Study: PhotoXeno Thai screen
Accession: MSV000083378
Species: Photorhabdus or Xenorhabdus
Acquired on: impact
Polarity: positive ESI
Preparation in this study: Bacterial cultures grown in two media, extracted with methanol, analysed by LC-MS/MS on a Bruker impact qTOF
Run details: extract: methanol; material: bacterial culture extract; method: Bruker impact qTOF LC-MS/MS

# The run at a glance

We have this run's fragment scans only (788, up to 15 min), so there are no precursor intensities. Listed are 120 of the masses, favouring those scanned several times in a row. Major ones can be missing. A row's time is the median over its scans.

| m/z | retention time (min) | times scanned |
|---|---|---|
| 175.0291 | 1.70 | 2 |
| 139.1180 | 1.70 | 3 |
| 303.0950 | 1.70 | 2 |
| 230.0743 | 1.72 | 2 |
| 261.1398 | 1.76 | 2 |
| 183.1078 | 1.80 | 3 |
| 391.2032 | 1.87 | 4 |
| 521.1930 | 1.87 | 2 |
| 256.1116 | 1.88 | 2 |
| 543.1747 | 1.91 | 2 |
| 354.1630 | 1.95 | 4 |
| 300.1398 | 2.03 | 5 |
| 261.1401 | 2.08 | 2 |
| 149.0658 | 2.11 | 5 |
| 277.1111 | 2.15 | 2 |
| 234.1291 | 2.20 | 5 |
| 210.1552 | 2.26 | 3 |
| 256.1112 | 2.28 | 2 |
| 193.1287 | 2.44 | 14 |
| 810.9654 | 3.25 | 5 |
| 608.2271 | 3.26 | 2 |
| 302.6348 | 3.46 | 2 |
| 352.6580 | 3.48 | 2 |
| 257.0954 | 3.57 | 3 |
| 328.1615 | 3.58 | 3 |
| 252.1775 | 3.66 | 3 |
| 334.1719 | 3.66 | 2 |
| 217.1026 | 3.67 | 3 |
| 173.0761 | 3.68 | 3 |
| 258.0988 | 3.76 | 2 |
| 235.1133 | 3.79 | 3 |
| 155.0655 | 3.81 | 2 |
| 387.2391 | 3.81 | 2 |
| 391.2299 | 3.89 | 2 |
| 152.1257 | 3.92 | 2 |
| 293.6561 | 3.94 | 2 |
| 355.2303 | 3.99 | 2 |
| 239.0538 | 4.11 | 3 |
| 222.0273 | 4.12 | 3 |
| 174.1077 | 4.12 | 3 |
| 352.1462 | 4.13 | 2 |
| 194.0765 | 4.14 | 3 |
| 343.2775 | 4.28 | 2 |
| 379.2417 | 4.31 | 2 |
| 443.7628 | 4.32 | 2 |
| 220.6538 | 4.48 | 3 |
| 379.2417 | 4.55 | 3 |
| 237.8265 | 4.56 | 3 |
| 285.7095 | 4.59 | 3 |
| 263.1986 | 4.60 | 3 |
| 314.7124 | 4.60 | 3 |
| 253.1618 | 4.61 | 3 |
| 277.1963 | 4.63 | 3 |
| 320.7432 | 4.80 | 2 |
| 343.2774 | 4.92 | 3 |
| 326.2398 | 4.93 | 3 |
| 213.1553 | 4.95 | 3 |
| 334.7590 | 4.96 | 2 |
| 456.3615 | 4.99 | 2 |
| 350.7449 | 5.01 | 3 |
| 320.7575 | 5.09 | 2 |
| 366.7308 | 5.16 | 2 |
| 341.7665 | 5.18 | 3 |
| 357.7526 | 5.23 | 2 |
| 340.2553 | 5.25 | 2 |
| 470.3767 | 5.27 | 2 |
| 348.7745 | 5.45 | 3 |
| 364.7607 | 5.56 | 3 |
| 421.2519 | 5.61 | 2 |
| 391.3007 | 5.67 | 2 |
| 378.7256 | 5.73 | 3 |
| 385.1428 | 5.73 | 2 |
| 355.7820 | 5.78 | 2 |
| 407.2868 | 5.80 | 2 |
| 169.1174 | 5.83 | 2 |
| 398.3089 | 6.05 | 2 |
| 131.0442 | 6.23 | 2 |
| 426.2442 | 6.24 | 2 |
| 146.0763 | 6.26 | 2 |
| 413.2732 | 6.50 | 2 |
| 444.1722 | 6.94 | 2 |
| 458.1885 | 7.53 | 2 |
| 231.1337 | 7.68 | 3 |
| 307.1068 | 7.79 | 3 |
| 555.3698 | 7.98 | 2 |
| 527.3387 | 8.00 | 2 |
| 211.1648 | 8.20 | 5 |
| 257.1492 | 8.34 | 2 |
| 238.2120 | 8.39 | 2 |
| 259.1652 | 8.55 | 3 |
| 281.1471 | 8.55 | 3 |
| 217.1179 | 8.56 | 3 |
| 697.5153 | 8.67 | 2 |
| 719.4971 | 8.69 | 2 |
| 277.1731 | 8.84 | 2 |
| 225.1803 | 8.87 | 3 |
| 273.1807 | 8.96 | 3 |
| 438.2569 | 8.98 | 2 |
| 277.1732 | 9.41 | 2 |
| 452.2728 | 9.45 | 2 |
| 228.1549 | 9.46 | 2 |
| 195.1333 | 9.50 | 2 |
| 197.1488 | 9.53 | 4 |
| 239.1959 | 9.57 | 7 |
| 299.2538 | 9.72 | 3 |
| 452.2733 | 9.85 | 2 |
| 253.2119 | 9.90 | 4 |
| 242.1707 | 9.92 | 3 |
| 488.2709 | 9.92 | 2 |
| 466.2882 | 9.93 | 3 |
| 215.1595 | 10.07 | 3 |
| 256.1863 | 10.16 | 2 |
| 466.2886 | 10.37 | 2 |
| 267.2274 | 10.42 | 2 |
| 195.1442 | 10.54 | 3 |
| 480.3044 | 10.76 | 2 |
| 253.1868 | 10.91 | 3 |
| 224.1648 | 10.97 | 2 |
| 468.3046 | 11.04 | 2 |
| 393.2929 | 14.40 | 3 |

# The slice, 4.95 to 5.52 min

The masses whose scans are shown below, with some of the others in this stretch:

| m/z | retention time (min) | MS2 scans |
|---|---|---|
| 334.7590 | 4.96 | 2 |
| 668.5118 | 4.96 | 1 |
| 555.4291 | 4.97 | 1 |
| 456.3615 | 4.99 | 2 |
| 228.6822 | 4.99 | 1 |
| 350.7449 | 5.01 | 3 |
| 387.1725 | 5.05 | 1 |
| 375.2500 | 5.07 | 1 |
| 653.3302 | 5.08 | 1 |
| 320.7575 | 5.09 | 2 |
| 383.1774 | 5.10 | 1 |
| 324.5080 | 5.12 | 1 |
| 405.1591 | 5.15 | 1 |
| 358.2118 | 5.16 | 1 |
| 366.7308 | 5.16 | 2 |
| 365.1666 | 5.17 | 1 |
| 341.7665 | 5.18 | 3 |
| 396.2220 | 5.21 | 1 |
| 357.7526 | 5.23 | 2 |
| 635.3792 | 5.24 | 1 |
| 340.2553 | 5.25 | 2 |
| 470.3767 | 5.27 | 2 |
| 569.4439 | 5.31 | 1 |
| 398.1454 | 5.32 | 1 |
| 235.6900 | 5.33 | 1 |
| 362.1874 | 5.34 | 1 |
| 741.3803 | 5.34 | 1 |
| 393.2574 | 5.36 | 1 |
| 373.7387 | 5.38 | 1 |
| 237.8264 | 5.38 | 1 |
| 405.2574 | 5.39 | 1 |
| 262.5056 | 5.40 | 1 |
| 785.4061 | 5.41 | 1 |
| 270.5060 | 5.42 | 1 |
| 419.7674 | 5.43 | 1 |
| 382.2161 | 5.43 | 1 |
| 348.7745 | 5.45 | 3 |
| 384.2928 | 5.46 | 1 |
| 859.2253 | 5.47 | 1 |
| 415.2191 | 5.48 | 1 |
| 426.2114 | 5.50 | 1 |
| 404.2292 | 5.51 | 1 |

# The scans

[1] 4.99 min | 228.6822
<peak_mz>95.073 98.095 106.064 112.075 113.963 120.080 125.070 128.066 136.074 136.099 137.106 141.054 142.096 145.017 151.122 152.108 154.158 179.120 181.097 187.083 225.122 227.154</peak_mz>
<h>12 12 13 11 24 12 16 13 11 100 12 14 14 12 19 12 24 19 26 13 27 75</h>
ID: Unknown.

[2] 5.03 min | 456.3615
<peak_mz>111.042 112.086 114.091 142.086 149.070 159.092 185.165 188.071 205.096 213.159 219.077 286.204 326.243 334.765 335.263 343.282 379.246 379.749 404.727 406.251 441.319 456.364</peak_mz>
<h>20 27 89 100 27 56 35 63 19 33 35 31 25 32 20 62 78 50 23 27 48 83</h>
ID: Not annotated.

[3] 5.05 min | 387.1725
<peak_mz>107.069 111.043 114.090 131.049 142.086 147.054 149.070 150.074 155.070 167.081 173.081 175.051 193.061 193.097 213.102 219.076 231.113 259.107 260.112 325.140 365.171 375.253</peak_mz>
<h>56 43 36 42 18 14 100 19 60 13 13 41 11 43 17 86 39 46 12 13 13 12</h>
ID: Tentatively Cc1ccc(NC(=O)OCCOCCO)cc1NC(=O)OCCOCCO (C17H26N2O8, [M+H]+). (p = 0.56). Likely class: Benzene and substituted derivatives.
Ranked candidates for C17H26N2O8 [M+H]+: Cc1ccc(NC(=O)OCCOCCO)cc1NC(=O)OCCOCCO: 0.56; Cc1c(NC(=O)OCCOCCO)cccc1NC(=O)OCCOCCO: 0.05; none of these: 0.39
Peak formulas, by exact mass: 325.140 = C15H21N2O6+ (C2H6O2 lost); 259.107 = C14H15N2O3+; 193.097 = C10H13N2O2+; 193.061 = C9H9N2O3+; 175.051 = C9H7N2O2+; 173.081 = C8H13O4+; 167.081 = C8H11N2O2+; 155.070 = C8H11O3+; 149.070 = C8H9N2O+; 147.054 = C8H7N2O+; 142.086 = C7H12NO2+; 131.049 = C9H7O+; 114.090 = C6H12NO+; 111.043 = C6H7O2+; 107.069 = C4H11O3+

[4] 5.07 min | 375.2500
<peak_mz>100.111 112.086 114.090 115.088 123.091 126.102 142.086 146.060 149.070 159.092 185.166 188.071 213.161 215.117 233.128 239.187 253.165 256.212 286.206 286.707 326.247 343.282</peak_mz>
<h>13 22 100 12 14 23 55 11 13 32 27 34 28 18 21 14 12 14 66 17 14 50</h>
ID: Small ions: 115.088 C5H11N2O+, 100.111 C6H14N+.

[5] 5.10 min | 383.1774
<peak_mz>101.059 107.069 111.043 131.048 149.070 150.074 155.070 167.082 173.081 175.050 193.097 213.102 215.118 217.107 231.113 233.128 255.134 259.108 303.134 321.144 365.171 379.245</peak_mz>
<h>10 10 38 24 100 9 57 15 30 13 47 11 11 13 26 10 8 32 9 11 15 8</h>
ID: Likely formula C18H26N2O7 ([M+H]+, ion C18H27N2O7+). (p = 0.92). Likely class: Benzene and substituted derivatives.
Peak formulas, by exact mass: 365.171 = C18H25N2O6+ (H2O lost); 321.144 = C16H21N2O5+ (C2H6O2 lost); 303.134 = C16H19N2O4+; 233.128 = C13H17N2O2+; 231.113 = C13H15N2O2+; 217.107 = C10H17O5+; 215.118 = C13H15N2O+; 193.097 = C10H13N2O2+; 175.050 = C9H7N2O2+; 173.081 = C8H13O4+; 167.082 = C8H11N2O2+; 155.070 = C8H11O3+; 149.070 = C8H9N2O+; 131.048 = C9H7O+; 111.043 = C6H7O2+; 107.069 = C4H11O3+; 101.059 = C5H9O2+

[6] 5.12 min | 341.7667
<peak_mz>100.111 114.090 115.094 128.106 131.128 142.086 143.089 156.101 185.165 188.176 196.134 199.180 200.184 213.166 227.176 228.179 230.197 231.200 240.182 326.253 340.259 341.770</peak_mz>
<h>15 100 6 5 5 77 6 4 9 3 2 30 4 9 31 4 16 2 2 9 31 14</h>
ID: Small ions: 131.128 C5H15N4+, 100.111 C6H14N+.

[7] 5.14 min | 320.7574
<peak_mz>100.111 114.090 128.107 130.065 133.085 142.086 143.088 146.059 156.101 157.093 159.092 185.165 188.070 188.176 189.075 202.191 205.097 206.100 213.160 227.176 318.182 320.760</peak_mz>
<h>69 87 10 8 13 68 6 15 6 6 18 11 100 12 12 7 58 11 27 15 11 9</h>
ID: Small ions: 100.111 C6H14N+.

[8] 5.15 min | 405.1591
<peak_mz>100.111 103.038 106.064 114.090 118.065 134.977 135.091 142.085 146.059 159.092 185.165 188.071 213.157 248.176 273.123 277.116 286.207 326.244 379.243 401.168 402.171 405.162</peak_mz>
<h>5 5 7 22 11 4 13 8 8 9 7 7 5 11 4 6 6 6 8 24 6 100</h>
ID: Elutes with scan 5, and together they fit one molecule, C18H26N2O7, as [M+H]+ there and [M+Na]+ here. That would make the ion C18H26N2NaO7+.
Peak formulas, by exact mass: 405.162 = C18H26N2NaO7+ precursor; 273.123 = C15H17N2O3+; 188.071 = C11H10NO2+; 185.165 = C10H21N2O+; 159.092 = C10H11N2+; 146.059 = C9H8NO+; 142.085 = C7H12NO2+; 135.091 = C8H11N2+; 118.065 = C8H8N+; 114.090 = C6H12NO+; 106.064 = C7H8N+; 103.038 = C4H7O3+; 100.111 = C6H14N+

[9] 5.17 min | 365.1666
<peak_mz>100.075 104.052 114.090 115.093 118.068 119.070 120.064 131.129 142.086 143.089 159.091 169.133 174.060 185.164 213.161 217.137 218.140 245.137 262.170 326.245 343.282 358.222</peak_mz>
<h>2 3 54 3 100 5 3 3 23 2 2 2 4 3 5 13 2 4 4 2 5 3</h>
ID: Elutes with scan 5, and the two masses fit one molecule, C18H26N2O7, as [M+H]+ there and [M+H-H2O]+ here. So this ion is probably C18H25N2O6+.

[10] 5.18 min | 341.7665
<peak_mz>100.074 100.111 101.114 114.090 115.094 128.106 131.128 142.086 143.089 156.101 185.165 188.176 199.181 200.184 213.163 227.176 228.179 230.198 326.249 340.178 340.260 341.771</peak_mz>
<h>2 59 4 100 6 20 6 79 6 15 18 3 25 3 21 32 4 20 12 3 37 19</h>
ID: Small ions: 131.128 C5H15N4+, 100.111 C6H14N+.

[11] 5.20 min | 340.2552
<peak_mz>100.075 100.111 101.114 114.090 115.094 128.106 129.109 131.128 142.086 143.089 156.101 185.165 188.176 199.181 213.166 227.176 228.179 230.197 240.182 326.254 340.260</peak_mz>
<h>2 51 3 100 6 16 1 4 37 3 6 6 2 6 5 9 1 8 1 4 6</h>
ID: Small ions: 100.111 C6H14N+. Ranked ion formulas (unconfirmed): C18H34N3O3+ 0.09.

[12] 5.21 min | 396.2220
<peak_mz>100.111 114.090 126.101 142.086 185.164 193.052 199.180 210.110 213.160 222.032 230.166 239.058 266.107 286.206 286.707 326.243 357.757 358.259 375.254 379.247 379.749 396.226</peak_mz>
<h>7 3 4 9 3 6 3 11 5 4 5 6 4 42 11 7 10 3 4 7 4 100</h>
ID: Small ions: 100.111 C6H14N+.

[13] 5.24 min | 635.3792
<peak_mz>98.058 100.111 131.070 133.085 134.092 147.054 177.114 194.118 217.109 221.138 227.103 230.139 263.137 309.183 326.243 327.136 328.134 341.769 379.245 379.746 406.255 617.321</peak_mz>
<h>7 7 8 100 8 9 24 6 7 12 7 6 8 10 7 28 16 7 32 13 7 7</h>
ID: [M+H]+ of C28H58O15, probably HO-PEG14-OH, OCCOCCOCCOCCOCCOCCOCCOCCOCCOCCOCCOCCOCCOCCO. (p = 0.83).
Ranked candidates for C28H58O15 [M+H]+: HO-PEG14-OH, OCCOCCOCCOCCOCCOCCOCCOCCOCCOCCOCCOCCOCCOCCO: 0.83; none of these: 0.17
Peak formulas, by exact mass: 309.183 = C21H25O2+; 227.103 = C15H15O2+; 221.138 = C10H21O5+; 133.085 = C6H13O3+; 131.070 = C6H11O3+

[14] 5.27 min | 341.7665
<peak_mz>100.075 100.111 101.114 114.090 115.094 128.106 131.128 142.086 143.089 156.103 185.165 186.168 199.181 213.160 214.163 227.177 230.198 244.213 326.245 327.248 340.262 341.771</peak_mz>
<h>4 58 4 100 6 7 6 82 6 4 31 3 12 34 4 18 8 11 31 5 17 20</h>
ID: Small ions: 131.128 C5H15N4+, 100.111 C6H14N+.

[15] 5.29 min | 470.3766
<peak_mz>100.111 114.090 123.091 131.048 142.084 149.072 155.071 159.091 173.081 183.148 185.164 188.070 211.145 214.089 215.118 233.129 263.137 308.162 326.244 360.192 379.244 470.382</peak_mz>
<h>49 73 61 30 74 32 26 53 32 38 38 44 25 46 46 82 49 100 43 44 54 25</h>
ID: Small ions: 100.111 C6H14N+.

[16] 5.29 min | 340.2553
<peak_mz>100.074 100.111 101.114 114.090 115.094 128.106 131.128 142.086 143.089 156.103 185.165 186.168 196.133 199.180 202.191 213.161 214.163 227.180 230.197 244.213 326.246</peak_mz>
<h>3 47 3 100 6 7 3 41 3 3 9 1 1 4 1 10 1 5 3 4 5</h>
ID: Small ions: 100.111 C6H14N+. Ranked ion formulas (unconfirmed): C18H34N3O3+ 0.17.

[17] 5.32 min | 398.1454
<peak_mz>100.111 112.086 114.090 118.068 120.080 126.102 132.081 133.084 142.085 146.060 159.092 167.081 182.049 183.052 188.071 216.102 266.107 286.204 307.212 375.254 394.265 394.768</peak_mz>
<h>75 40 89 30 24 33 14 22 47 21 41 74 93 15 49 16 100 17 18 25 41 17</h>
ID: Tentatively 2-Methylthioribosyl-trans-zeatin, CSc1nc(NCC=C(C)CO)c2ncn(C3OC(CO)C(O)C3O)c2n1 (C16H23N5O5S, [M+H]+). This scan alone may not settle the call. (p = 0.65).
Ranked candidates for C16H23N5O5S [M+H]+: 2-Methylthioribosyl-trans-zeatin, CSc1nc(NCC=C(C)CO)c2ncn(C3OC(CO)C(O)C3O)c2n1: 0.65; none of these: 0.35
Peak formulas, by exact mass: 266.107 = C11H16N5OS+; 188.071 = C11H10NO2+; 167.081 = C8H11N2O2+; 159.092 = C10H11N2+; 146.060 = C9H8NO+; 142.085 = C7H12NO2+; 133.084 = C6H13O3+; 132.081 = C9H10N+; 126.102 = C6H12N3+; 120.080 = C8H10N+; 118.068 = C5H12NS+; 114.090 = C6H12NO+; 112.086 = C5H10N3+; 100.111 = C6H14N+

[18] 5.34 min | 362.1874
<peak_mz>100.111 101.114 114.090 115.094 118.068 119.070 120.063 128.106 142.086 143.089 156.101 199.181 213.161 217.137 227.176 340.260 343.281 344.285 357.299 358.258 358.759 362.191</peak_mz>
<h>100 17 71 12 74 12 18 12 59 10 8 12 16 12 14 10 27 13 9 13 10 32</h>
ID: Small ions: 120.063 C4H10NO3+, 100.111 C6H14N+.

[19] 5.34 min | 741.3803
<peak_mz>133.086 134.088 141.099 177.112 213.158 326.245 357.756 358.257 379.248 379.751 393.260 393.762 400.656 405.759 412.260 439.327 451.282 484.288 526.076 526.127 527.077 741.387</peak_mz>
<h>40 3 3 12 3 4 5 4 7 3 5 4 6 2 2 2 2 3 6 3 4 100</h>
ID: Unknown.

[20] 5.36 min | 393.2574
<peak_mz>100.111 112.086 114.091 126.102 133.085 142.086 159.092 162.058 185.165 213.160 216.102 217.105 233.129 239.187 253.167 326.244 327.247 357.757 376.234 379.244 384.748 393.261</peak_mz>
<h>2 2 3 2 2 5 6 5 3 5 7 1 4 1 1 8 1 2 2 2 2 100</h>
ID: Precursor loses NH3 to 376.234. Small ions: 100.111 C6H14N+.

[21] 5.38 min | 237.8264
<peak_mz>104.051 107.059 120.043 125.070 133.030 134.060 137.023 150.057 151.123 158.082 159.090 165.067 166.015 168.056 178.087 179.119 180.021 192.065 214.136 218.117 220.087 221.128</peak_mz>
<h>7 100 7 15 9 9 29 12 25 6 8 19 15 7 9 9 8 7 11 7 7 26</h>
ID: No confident match or formula.

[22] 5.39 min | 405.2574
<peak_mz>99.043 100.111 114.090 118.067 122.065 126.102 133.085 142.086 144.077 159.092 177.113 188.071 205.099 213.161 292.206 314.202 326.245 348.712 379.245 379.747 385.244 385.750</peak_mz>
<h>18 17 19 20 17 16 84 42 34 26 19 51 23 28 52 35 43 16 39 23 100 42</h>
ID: Small ions: 100.111 C6H14N+.

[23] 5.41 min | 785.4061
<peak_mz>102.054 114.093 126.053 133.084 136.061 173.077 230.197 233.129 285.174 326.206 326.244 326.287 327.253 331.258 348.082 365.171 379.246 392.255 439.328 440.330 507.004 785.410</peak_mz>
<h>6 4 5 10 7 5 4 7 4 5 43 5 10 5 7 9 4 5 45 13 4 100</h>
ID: Small ions: 102.054 C4H8NO2+.

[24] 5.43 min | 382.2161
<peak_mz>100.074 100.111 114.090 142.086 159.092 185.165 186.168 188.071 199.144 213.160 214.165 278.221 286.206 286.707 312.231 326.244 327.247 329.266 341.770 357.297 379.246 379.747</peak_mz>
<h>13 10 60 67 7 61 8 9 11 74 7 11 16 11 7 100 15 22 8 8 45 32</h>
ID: Small ions: 100.111 C6H14N+.

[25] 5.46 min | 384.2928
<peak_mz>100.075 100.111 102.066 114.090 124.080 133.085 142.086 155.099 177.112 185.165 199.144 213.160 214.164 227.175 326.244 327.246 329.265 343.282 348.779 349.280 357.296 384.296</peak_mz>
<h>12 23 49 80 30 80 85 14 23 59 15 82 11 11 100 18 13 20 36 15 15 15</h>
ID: Small ions: 100.111 C6H14N+.

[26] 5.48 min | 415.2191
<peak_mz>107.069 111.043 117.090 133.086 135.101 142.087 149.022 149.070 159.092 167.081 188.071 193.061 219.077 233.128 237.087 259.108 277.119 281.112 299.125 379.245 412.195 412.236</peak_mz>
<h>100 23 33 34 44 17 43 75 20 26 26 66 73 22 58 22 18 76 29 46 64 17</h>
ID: Precursor loses HCl to 379.245. Small ions: 107.069 C4H11O3+. Ranked ion formulas (unconfirmed): C23H31N2O5+ 0.30.

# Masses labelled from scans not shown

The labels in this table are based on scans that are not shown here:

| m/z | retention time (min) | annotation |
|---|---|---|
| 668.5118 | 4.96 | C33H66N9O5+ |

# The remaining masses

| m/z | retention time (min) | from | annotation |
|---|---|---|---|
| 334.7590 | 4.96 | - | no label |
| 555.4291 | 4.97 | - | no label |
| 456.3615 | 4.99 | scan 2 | no label |
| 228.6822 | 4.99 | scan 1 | no label |
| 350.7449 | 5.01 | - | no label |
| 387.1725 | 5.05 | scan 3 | tentatively Cc1ccc(NC(=O)OCCOCCO)cc1NC(=O)OCCOCCO, C17H26N2O8 [M+H]+, usually a lab contaminant |
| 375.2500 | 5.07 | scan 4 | no label |
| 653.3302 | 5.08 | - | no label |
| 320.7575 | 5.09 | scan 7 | no label |
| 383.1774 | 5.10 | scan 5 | probably C18H26N2O7 [M+H]+ |
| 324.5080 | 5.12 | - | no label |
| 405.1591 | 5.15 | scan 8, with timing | probably [M+Na]+ of the molecule that gives 383.1774 (C18H26N2O7) |
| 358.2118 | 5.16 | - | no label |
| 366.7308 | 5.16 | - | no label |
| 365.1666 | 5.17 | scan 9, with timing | probably [M+H-H2O]+ of the molecule that gives 383.1774 (C18H26N2O7) |
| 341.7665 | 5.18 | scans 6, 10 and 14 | no label |
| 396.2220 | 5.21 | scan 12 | no label |
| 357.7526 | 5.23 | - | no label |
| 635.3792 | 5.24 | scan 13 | likely HO-PEG14-OH, C28H58O15 [M+H]+, usually a lab contaminant |
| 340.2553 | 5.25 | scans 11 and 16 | no label |
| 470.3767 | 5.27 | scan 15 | no label |
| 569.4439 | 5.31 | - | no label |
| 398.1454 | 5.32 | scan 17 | tentatively 2-Methylthioribosyl-trans-zeatin, C16H23N5O5S [M+H]+ |
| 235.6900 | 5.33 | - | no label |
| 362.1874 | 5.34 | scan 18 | no label |
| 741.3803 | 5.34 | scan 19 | no label |
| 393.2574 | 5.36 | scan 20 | no label |
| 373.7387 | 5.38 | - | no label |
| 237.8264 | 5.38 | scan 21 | no label |
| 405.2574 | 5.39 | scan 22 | no label |
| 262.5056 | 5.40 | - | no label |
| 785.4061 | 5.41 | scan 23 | no label |
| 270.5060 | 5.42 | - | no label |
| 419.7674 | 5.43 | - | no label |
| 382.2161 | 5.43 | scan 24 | no label |
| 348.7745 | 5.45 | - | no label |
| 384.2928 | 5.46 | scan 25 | no label |
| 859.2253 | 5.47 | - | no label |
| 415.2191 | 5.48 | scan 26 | no label |
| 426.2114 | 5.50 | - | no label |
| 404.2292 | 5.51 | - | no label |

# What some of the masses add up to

- At 5.10 min, 3 masses probably come from one molecule, C18H26N2O7: 383.1774 [M+H]+, 405.1591 [M+Na]+ and 365.1666 [M+H-H2O]+.